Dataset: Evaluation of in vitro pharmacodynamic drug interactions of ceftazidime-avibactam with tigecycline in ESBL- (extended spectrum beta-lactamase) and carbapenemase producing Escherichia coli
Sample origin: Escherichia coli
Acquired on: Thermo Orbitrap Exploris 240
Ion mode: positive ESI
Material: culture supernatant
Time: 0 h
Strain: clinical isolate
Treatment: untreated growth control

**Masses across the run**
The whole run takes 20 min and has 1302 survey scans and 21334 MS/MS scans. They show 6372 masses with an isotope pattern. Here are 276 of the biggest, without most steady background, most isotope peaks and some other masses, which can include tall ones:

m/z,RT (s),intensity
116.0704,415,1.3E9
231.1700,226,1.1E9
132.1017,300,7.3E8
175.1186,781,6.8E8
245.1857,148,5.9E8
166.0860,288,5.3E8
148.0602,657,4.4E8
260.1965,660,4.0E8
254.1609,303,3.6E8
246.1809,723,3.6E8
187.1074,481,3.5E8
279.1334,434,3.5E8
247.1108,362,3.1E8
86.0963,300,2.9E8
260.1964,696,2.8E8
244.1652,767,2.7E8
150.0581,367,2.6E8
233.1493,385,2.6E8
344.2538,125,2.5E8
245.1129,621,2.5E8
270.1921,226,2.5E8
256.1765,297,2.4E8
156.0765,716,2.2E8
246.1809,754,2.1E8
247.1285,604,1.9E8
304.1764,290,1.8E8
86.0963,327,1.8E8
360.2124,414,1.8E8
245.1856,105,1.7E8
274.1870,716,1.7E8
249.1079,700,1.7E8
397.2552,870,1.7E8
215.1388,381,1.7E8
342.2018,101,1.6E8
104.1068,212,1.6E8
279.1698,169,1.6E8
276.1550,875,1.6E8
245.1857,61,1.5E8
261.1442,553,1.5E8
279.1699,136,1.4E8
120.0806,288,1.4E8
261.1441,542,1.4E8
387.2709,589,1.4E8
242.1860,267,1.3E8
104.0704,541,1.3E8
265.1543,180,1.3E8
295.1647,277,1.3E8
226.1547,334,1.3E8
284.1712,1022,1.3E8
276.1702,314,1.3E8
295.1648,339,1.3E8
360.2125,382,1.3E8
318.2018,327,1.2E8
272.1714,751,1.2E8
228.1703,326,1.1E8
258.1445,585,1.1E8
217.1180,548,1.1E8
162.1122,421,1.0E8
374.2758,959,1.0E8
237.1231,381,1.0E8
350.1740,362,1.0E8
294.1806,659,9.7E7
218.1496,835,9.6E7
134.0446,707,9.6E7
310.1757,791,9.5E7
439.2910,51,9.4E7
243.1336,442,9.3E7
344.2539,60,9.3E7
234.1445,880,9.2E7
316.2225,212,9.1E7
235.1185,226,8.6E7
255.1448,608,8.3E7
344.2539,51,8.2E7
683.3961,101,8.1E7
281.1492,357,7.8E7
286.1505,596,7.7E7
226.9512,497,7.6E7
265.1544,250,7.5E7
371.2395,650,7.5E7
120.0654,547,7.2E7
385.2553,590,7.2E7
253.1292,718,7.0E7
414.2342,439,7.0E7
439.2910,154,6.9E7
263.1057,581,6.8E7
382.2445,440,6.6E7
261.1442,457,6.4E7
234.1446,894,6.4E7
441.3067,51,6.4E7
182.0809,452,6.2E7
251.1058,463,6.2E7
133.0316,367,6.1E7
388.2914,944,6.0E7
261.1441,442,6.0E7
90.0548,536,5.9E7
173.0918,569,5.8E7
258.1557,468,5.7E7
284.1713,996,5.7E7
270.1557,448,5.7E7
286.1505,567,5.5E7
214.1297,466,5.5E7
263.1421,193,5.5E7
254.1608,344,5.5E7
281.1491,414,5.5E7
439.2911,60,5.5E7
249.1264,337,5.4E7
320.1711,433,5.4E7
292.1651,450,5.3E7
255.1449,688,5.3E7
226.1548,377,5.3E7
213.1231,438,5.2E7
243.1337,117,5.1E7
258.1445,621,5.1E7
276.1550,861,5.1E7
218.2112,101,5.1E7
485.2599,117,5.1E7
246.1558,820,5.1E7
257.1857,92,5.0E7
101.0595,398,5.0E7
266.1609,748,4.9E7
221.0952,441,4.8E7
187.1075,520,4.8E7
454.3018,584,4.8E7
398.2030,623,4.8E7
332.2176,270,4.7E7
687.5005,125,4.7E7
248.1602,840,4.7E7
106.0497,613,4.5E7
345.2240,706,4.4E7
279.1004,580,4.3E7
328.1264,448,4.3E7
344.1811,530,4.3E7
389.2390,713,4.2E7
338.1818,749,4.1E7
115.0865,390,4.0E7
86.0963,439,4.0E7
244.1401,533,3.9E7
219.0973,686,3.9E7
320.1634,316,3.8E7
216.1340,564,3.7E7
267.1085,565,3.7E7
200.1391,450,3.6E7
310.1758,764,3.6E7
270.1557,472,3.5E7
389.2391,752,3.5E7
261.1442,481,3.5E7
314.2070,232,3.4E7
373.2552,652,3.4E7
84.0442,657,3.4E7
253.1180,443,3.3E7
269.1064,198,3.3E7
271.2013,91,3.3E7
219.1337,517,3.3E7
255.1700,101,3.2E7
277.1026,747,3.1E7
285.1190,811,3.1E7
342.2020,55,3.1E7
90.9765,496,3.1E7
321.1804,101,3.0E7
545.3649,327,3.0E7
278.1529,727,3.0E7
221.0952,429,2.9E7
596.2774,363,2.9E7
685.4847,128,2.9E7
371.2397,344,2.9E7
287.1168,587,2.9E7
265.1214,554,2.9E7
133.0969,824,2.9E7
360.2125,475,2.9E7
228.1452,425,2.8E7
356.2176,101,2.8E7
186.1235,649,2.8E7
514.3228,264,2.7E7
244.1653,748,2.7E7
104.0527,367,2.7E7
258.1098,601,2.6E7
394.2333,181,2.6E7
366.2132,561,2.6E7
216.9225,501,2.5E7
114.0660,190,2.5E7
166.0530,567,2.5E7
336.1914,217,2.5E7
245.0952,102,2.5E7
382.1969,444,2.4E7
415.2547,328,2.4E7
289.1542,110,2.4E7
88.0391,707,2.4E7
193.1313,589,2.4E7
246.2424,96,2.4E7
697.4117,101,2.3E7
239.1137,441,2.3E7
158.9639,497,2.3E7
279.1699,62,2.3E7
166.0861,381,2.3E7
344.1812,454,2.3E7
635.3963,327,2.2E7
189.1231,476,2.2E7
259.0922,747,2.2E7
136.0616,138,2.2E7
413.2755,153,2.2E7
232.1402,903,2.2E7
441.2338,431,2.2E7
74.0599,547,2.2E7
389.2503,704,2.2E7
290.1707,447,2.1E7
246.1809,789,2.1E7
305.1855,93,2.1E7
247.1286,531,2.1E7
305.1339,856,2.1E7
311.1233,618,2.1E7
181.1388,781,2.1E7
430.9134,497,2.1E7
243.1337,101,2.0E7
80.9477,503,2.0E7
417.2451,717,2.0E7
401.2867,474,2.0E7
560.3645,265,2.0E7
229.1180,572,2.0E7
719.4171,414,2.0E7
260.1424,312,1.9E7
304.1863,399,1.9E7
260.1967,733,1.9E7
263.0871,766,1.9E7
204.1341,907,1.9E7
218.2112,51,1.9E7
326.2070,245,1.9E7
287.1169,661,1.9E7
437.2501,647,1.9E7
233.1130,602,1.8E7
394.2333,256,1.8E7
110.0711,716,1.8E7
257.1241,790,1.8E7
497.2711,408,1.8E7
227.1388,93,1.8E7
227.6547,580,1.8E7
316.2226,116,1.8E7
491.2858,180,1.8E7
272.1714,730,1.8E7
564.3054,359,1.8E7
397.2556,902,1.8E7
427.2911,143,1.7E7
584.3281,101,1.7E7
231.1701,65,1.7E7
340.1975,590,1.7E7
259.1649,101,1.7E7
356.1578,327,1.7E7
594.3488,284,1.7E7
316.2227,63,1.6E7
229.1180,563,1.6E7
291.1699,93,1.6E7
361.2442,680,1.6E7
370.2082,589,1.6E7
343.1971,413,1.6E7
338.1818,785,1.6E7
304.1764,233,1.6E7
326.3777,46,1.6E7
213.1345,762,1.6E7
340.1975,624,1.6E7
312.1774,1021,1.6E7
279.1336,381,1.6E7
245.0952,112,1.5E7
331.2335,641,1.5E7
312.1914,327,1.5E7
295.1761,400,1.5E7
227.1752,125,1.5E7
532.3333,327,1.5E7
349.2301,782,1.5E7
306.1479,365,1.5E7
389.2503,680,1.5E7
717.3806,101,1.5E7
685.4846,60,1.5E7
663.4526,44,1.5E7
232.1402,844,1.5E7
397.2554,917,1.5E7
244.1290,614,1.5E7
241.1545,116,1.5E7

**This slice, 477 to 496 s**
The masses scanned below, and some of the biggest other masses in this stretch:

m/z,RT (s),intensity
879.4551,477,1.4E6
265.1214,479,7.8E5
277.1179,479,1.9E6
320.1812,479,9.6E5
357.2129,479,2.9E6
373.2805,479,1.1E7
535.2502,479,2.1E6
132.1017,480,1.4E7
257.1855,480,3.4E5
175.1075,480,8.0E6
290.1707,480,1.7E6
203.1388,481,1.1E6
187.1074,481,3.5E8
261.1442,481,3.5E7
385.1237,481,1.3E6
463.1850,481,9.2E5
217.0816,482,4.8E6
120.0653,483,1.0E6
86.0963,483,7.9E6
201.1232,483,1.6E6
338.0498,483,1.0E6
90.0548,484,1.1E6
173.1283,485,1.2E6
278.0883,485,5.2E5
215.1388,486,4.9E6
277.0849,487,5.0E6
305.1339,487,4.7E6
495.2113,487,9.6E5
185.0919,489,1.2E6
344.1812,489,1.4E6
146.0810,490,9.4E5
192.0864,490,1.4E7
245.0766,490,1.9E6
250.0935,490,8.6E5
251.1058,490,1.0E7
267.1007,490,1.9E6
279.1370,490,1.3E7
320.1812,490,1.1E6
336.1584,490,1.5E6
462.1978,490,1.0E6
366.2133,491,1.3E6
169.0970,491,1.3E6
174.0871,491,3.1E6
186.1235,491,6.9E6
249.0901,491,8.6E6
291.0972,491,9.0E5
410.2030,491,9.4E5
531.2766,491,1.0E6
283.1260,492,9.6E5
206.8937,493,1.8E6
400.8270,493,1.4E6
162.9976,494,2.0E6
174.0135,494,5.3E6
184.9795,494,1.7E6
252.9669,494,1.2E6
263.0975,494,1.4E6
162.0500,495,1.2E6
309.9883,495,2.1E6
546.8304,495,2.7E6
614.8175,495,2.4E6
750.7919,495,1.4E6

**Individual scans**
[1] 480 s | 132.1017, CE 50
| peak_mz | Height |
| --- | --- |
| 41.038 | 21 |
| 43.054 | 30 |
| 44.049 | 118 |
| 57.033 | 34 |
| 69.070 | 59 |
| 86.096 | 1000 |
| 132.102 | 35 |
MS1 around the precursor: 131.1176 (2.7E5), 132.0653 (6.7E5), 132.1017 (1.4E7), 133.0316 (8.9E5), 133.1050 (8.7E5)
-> [M+H]+ of C6H13NO2. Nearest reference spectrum Leucine, CC(C)CC(N)C(=O)O; the fit is partial, so an isomer is as likely. The isomer Norleucine (CCCCC(N)C(=O)O) fits about as well. Belongs to Organic acids and derivatives > Carboxylic acids and derivatives.
Annotated peaks:
41.038 C3H5+
43.054 C3H7+
44.049 C2H6N+
69.070 C5H9+
86.096 C5H12N+
132.102 C6H14NO2+ (precursor)

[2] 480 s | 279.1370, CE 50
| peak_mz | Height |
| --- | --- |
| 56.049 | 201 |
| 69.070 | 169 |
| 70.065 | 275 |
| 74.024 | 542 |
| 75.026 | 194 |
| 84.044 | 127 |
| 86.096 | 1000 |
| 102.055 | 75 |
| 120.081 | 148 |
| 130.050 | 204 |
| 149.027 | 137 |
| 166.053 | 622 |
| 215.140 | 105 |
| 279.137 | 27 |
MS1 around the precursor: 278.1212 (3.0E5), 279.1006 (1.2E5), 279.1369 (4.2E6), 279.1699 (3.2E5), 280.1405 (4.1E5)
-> Likely formula C11H22N2O4S ([M+H]+, ion C11H23N2O4S+). Likely class: Carboxylic acids and derivatives.
Ranked candidates for C11H22N2O4S [M+H]+:
Ile-Met(O), CCC(C)C(N)C(=O)NC(CC[S+](C)[O-])C(=O)O: 0.32
CC(C)CC(N)C(=O)NC(CCS(C)=O)C(=O)O: 0.09
none of these: 0.59
Annotated peaks:
56.049 C3H6N+
69.070 C5H9+
70.065 C4H8N+
74.024 C2H4NO2+
84.044 C4H6NO+
86.096 C5H12N+
102.055 C4H8NO2+
120.081 C8H10N+
130.050 C5H8NO3+
149.027 C5H9O3S+
166.053 C5H12NO3S+
215.140 C10H19N2O3+
279.137 C11H23N2O4S+ (precursor)

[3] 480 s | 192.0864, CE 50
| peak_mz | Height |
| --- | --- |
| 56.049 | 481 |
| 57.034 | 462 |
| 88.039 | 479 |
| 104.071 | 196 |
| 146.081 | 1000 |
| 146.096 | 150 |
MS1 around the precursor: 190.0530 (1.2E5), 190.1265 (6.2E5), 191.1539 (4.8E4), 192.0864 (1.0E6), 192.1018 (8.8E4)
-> Likely formula C7H13NO5 ([M+H]+, ion C7H14NO5+). Likely class: Carboxylic acids and derivatives.
Ranked candidates for C7H13NO5 [M+H]+:
CC1(C(=O)O)NC(CO)(CO)CO1: 0.34
none of these: 0.66
Annotated peaks:
56.049 C3H6N+
57.034 C3H5O+
88.039 C3H6NO2+
104.071 C4H10NO2+
146.081 C6H12NO3+

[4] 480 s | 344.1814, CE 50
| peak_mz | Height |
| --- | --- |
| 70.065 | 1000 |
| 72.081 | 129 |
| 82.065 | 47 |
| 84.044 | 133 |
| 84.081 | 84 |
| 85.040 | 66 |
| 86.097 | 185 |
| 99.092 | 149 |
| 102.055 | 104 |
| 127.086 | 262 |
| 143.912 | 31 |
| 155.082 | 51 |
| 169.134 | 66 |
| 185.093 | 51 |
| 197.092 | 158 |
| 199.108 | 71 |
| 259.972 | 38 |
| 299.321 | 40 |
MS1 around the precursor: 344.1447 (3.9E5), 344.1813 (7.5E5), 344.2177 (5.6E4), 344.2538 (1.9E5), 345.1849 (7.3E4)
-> Best ion formula, uncertain: C15H26N3O6+.
Annotated peaks:
70.065 C4H8N+
72.081 C4H10N+
82.065 C5H8N+
84.044 C4H6NO+
84.081 C5H10N+
85.040 C3H5N2O+
86.097 C5H12N+
99.092 C5H11N2+
102.055 C4H8NO2+
127.086 C6H11N2O+
169.134 C9H17N2O+
185.093 C8H13N2O3+
197.092 C9H13N2O3+
199.108 C9H15N2O3+

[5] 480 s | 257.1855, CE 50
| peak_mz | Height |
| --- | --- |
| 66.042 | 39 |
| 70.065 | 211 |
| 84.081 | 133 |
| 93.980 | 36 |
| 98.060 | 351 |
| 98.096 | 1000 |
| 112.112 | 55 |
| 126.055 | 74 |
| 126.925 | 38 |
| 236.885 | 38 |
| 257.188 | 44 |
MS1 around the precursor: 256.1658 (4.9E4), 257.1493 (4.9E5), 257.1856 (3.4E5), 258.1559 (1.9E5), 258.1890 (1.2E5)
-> Small ions: 126.055 C6H8NO2+, 112.112 C7H14N+, 98.096 C6H12N+, 98.060 C5H8NO+, 84.081 C5H10N+, 70.065 C4H8N+. Possible markers: 70.065 (proline immonium). The spectrum may be mixed.

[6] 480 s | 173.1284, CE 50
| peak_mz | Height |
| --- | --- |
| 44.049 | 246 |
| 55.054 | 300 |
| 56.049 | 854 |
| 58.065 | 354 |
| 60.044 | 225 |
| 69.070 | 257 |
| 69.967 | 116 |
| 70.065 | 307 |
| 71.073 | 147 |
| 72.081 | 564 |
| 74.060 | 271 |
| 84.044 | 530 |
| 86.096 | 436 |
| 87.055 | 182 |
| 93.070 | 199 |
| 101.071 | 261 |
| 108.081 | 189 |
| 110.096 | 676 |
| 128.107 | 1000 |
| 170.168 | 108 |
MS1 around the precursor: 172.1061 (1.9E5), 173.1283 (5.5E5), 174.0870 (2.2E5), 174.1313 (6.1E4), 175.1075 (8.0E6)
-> The ion is C8H17N2O2+.
Annotated peaks:
44.049 C2H6N+
55.054 C4H7+
56.049 C3H6N+
58.065 C3H8N+
60.044 C2H6NO+
69.070 C5H9+
70.065 C4H8N+
72.081 C4H10N+
74.060 C3H8NO+
84.044 C4H6NO+
86.096 C5H12N+
87.055 C3H7N2O+
93.070 C7H9+
101.071 C4H9N2O+
108.081 C7H10N+
110.096 C7H12N+
128.107 C7H14NO+

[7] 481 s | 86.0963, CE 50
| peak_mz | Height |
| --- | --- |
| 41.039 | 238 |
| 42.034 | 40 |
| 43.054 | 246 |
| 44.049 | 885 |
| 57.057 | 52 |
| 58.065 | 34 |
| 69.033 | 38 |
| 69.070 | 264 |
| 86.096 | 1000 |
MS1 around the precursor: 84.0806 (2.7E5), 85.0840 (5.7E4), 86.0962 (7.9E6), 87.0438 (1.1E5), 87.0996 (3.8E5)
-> The ion is C5H12N+. May be an in-source fragment.
Annotated peaks:
41.039 C3H5+
42.034 C2H4N+
43.054 C3H7+
44.049 C2H6N+
69.070 C5H9+
86.096 C5H12N+ (precursor)

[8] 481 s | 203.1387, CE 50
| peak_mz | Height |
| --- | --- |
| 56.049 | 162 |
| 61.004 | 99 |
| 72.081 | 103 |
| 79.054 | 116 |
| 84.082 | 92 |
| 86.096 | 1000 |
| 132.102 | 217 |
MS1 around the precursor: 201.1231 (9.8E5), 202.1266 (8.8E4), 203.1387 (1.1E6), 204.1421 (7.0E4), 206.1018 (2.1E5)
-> Likely formula C9H18N2O3 ([M+H]+, ion C9H19N2O3+). Likely class: Carboxylic acids and derivatives.
Ranked candidates for C9H18N2O3 [M+H]+:
Ala-Leu, CC(C)CC(NC(=O)C(C)N)C(=O)O: 0.26
Ala-Ile, CCC(C)C(NC(=O)C(C)N)C(=O)O: 0.10
none of these: 0.64
Annotated peaks:
56.049 C3H6N+
72.081 C4H10N+
79.054 C6H7+
84.082 C5H10N+
86.096 C5H12N+
132.102 C6H14NO2+

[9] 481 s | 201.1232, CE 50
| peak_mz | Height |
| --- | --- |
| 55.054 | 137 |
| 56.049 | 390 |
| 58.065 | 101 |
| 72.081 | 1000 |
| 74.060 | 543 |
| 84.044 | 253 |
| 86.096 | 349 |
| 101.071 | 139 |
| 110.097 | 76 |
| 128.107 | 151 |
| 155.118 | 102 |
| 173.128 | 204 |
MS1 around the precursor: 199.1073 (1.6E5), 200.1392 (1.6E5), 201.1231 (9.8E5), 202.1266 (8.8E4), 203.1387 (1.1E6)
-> The ion is C9H17N2O3+. Likely class: Carboxylic acids and derivatives.
Annotated peaks:
55.054 C4H7+
56.049 C3H6N+
58.065 C3H8N+
72.081 C4H10N+
74.060 C3H8NO+
84.044 C4H6NO+
86.096 C5H12N+
101.071 C4H9N2O+
110.097 C7H12N+
128.107 C7H14NO+
155.118 C8H15N2O+
173.128 C8H17N2O2+

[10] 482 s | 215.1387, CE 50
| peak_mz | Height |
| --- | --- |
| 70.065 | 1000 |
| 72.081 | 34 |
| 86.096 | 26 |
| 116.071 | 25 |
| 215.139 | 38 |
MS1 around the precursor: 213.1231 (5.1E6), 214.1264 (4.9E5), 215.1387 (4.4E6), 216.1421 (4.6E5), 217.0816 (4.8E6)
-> The ion is C10H19N2O3+. Likely class: Carboxylic acids and derivatives.
Annotated peaks:
70.065 C4H8N+
215.139 C10H19N2O3+ (precursor)

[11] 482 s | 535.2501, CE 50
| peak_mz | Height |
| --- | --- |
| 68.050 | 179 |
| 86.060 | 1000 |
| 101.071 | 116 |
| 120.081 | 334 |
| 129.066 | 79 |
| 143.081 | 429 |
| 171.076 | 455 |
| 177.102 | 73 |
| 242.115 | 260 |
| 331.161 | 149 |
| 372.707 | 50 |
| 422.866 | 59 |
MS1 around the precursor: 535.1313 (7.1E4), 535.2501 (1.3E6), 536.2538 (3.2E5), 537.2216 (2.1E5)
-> Likely formula C24H34N6O8 ([M+H]+, ion C24H35N6O8+). Likely class: Carboxylic acids and derivatives.
Ranked candidates for C24H34N6O8 [M+H]+:
CC(NC(=O)C(C)NC(=O)CNC(=O)C1CC(O)CN1C(=O)C(Cc1ccccc1)NC(=O)CN)C(=O)O (in silico): 0.14
none of these: 0.86
Annotated peaks:
68.050 C4H6N+
86.060 C4H8NO+
101.071 C4H9N2O+
120.081 C8H10N+
129.066 C5H9N2O2+
143.081 C6H11N2O2+
171.076 C7H11N2O3+
177.102 C10H13N2O+
242.115 C12H18O5+•
331.161 C13H23N4O6+

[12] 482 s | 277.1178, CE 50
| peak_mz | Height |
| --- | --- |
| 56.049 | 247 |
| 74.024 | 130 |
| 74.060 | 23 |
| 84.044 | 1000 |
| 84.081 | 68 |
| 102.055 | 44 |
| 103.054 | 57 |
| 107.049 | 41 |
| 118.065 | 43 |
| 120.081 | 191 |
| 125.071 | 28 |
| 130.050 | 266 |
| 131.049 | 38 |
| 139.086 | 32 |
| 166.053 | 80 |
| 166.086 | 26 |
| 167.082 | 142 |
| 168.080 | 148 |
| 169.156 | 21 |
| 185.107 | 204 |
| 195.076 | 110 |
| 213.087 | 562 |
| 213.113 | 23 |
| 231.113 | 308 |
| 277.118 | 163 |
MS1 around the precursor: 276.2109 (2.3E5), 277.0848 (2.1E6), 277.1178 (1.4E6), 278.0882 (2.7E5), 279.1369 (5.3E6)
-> The ion is C14H17N2O4+. Likely class: Carboxylic acids and derivatives.
Annotated peaks:
56.049 C3H6N+
74.024 C2H4NO2+
84.044 C4H6NO+
84.081 C5H10N+
102.055 C4H8NO2+
103.054 C8H7+
107.049 C7H7O+
118.065 C8H8N+
120.081 C8H10N+
130.050 C5H8NO3+
167.082 C8H11N2O2+
168.080 C12H10N+
185.107 C12H13N2+
195.076 C9H11N2O3+
213.087 C9H13N2O4+
231.113 C13H15N2O2+
277.118 C14H17N2O4+ (precursor)

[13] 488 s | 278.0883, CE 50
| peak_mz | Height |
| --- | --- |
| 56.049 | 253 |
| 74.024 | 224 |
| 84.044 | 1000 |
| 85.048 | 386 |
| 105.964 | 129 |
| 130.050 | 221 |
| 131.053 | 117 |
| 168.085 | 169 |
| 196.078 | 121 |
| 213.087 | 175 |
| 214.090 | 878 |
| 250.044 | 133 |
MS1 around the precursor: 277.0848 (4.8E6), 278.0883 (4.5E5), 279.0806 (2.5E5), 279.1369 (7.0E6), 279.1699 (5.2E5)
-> The ion is C10H17N2O5S+. Likely class: Carboxylic acids and derivatives. The selected precursor is its M+1 isotope peak.

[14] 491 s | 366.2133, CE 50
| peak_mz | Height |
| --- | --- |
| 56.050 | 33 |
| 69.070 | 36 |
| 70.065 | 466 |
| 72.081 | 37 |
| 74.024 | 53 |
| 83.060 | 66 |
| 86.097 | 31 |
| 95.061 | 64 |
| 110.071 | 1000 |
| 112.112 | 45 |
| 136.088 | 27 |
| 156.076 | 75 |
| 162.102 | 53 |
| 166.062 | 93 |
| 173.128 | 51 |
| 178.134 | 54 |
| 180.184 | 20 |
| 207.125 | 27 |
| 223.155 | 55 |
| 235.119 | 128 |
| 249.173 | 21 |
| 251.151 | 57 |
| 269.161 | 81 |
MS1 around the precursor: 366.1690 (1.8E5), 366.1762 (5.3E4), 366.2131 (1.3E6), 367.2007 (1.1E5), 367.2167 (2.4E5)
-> Likely formula C17H27N5O4 ([M+H]+, ion C17H28N5O4+). Likely class: Carboxylic acids and derivatives.
Ranked candidates for C17H27N5O4 [M+H]+:
CC(C)CC(NC(=O)C(Cc1cnc[nH]1)NC(=O)C1CCCN1)C(=O)O: 0.29
CCC(C)C(NC(=O)C(Cc1cnc[nH]1)NC(=O)C1CCCN1)C(=O)O: 0.14
none of these: 0.57
Annotated peaks:
70.065 C4H8N+
74.024 C2H4NO2+
83.060 C4H7N2+
95.061 C5H7N2+
110.071 C5H8N3+
112.112 C7H14N+
156.076 C6H10N3O2+
162.102 C9H12N3+
173.128 C8H17N2O2+
178.134 C10H16N3+
223.155 C11H19N4O+
235.119 C11H15N4O2+
269.161 C12H21N4O3+

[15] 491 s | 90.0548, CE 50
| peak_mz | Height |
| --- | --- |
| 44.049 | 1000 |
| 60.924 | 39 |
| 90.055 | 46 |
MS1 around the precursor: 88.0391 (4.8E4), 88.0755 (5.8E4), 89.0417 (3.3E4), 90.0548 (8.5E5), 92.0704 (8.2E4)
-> Likely formula C3H7NO2 ([M+H]+, ion C3H8NO2+). Likely class: Carboxylic acids and derivatives. This scan alone may not settle the call.
Ranked candidates for C3H7NO2 [M+H]+:
Alanine, CC(N)C(=O)O: 0.46
Sarcosine, CNCC(=O)O: 0.12
none of these: 0.42
Annotated peaks:
44.049 C2H6N+
90.055 C3H8NO2+ (precursor)

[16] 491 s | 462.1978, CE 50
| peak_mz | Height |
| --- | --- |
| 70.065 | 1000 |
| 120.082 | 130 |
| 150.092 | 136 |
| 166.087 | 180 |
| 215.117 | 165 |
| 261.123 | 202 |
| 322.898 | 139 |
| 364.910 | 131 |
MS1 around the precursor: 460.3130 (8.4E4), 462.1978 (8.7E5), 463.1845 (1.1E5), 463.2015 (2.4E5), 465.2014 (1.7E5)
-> Small ions: 166.087 C9H12NO2+, 150.092 C9H12NO+, 70.065 C4H8N+. Possible markers: 70.065 (proline immonium).

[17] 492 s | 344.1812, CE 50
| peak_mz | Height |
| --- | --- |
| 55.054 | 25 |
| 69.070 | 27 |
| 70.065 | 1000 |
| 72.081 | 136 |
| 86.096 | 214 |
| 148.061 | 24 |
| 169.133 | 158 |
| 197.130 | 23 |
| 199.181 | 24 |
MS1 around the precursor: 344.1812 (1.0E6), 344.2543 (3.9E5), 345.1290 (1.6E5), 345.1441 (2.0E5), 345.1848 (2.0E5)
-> [M+H]+ of C15H25N3O6; probably Pro-Val-Glu, CC(C)C(NC(=O)C1CCCN1)C(=O)NC(CCC(=O)O)C(=O)O or a near isomer.
Annotated peaks:
70.065 C4H8N+
72.081 C4H10N+
86.096 C5H12N+
169.133 C9H17N2O+

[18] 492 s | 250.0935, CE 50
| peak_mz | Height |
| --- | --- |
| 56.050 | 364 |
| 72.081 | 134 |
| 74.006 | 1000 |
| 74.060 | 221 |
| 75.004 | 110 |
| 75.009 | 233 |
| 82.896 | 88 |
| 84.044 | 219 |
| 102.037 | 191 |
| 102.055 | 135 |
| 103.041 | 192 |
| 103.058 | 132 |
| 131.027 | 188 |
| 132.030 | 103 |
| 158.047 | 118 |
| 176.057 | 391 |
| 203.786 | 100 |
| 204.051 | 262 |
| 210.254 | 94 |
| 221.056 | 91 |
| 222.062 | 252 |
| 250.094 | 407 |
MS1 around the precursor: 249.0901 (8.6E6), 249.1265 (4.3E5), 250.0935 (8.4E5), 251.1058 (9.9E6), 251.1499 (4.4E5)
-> Likely formula C9H16N2O4S ([M+H]+, ion C9H17N2O4S+). The selected precursor is its M+1 isotope peak.

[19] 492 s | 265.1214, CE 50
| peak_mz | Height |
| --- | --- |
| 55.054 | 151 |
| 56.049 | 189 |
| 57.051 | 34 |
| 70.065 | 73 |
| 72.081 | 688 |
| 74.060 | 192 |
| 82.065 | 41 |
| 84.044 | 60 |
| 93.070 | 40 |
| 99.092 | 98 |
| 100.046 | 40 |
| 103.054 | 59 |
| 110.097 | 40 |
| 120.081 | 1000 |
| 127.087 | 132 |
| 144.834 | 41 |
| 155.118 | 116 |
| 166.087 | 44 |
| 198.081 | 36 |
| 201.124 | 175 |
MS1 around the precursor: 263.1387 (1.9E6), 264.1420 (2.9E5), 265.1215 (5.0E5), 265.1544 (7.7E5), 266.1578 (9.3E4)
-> Likely formula C10H20N2O4S ([M+H]+, ion C10H21N2O4S+). Likely class: Carboxylic acids and derivatives. The spectrum may be mixed.
Ranked candidates for C10H20N2O4S [M+H]+:
CC(C)C(NC(=O)C(N)CCS(C)=O)C(=O)O (in silico): 0.15
CC(C)C(N)C(=O)NC(CC[S+](C)[O-])C(=O)O: 0.09
none of these: 0.76
Annotated peaks:
55.054 C4H7+
56.049 C3H6N+
70.065 C4H8N+
72.081 C4H10N+
74.060 C3H8NO+
82.065 C5H8N+
84.044 C4H6NO+
99.092 C5H11N2+
103.054 C8H7+
120.081 C8H10N+
127.087 C6H11N2O+
155.118 C8H15N2O+
201.124 C9H17N2O3+

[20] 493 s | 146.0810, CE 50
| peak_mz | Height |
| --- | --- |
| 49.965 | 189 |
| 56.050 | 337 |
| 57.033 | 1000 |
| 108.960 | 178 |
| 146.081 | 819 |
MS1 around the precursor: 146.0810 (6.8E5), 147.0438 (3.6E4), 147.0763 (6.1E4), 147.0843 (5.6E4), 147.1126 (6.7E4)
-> This mass peaks at the same time as that of scan 3, whose fragments include this mass, so it may be a piece broken off in the ion source. Without that clue: Likely formula C6H11NO3 ([M+H]+, ion C6H12NO3+).
Annotated peaks:
56.050 C3H6N+
57.033 C3H5O+
146.081 C6H12NO3+ (precursor)

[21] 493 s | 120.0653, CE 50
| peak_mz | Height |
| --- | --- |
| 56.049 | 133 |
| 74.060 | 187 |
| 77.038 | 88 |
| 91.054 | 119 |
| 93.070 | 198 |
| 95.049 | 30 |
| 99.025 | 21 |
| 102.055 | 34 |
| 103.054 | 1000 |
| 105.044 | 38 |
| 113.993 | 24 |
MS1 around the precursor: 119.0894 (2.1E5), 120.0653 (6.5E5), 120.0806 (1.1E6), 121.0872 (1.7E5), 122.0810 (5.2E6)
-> The ion is C4H10NO3+. The spectrum may be mixed.

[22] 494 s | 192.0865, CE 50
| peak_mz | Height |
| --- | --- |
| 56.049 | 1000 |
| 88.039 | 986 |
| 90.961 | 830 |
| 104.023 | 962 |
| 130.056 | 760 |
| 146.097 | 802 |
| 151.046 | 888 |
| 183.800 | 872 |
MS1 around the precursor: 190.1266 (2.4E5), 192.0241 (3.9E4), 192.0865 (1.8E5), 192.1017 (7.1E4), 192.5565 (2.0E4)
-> Best ion formula, uncertain: C7H14NO5+. Much of the strong signal is not assigned to this ion.

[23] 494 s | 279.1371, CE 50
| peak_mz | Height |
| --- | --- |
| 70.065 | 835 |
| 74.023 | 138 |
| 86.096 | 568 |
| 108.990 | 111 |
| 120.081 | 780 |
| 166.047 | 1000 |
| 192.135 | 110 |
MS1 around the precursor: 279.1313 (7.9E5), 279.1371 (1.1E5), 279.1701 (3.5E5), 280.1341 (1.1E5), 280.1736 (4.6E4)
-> Likely formula C11H22N2O4S ([M+H]+, ion C11H23N2O4S+). Likely class: Carboxylic acids and derivatives. This scan alone may not settle the call. The spectrum may be mixed.
Ranked candidates for C11H22N2O4S [M+H]+:
Ile-Met(O), CCC(C)C(N)C(=O)NC(CC[S+](C)[O-])C(=O)O: 0.28
CC(C)CC(N)C(=O)NC(CCS(C)=O)C(=O)O: 0.08
none of these: 0.64
Annotated peaks:
70.065 C4H8N+
74.023 C2H4NO2+
86.096 C5H12N+
120.081 C8H10N+

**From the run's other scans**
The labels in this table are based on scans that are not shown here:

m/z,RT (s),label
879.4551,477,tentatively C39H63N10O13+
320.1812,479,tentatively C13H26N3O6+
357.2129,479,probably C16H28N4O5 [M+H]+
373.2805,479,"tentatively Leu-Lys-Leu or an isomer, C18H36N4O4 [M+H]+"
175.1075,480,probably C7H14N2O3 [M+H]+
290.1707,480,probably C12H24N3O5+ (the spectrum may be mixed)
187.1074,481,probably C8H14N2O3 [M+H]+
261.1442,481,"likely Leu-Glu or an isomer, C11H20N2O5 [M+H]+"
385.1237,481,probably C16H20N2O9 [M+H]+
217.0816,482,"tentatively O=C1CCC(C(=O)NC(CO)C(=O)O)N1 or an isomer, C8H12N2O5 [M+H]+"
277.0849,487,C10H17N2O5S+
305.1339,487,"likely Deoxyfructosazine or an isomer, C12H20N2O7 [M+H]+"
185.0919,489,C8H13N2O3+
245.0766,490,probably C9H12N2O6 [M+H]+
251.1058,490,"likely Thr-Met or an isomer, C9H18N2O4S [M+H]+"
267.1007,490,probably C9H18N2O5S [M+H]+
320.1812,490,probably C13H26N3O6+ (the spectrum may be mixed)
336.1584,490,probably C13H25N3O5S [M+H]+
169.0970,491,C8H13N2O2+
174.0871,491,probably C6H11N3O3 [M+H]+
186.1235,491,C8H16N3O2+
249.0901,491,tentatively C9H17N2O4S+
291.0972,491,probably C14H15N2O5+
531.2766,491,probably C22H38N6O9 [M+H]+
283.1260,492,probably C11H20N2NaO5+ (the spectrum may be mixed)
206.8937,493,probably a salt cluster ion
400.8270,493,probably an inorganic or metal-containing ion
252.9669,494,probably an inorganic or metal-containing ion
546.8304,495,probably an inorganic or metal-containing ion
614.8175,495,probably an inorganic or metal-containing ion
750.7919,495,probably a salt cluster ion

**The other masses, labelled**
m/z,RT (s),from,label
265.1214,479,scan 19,probably C10H20N2O4S [M+H]+ (the spectrum may be mixed)
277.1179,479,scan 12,C14H17N2O4+
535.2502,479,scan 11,probably C24H34N6O8 [M+H]+
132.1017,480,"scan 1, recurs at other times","tentatively Leucine or an isomer, C6H13NO2 [M+H]+ (perhaps background, or a peak's tail)"
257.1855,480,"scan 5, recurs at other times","unknown (perhaps background, or a peak's tail)"
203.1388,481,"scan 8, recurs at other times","probably C9H18N2O3 [M+H]+ (perhaps background, or a peak's tail)"
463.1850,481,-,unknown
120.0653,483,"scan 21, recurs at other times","probably C4H10NO3+ (the spectrum may be mixed) (perhaps background, or a peak's tail)"
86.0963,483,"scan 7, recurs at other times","C5H12N+ (perhaps background, or a peak's tail)"
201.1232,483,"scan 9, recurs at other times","C9H17N2O3+ (perhaps background, or a peak's tail)"
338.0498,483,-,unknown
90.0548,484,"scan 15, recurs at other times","probably C3H7NO2 [M+H]+ (perhaps background, or a peak's tail)"
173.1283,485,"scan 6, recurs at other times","C8H17N2O2+ (perhaps background, or a peak's tail)"
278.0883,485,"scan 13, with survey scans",probably an isotope peak of 277.0849
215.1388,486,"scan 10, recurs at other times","C10H19N2O3+ (perhaps background, or a peak's tail)"
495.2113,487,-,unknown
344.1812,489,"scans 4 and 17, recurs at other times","likely Pro-Val-Glu or an isomer, C15H25N3O6 [M+H]+ (perhaps background, or a peak's tail)"
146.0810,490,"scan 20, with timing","C6H12NO3+, probably an in-source fragment of the molecule that gives 192.0864 (C7H13NO5)"
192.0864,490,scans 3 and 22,probably C7H13NO5 [M+H]+
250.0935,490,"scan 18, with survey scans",probably an isotope peak of 249.0901
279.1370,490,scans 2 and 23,probably C11H22N2O4S [M+H]+
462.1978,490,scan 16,unknown
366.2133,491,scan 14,probably C17H27N5O4 [M+H]+
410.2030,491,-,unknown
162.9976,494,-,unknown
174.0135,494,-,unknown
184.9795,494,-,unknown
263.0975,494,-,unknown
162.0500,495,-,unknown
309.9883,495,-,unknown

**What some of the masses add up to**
- At 490 s, 2 masses probably come from one molecule, C7H13NO5: 192.0864 [M+H]+ and 146.0810 fragment.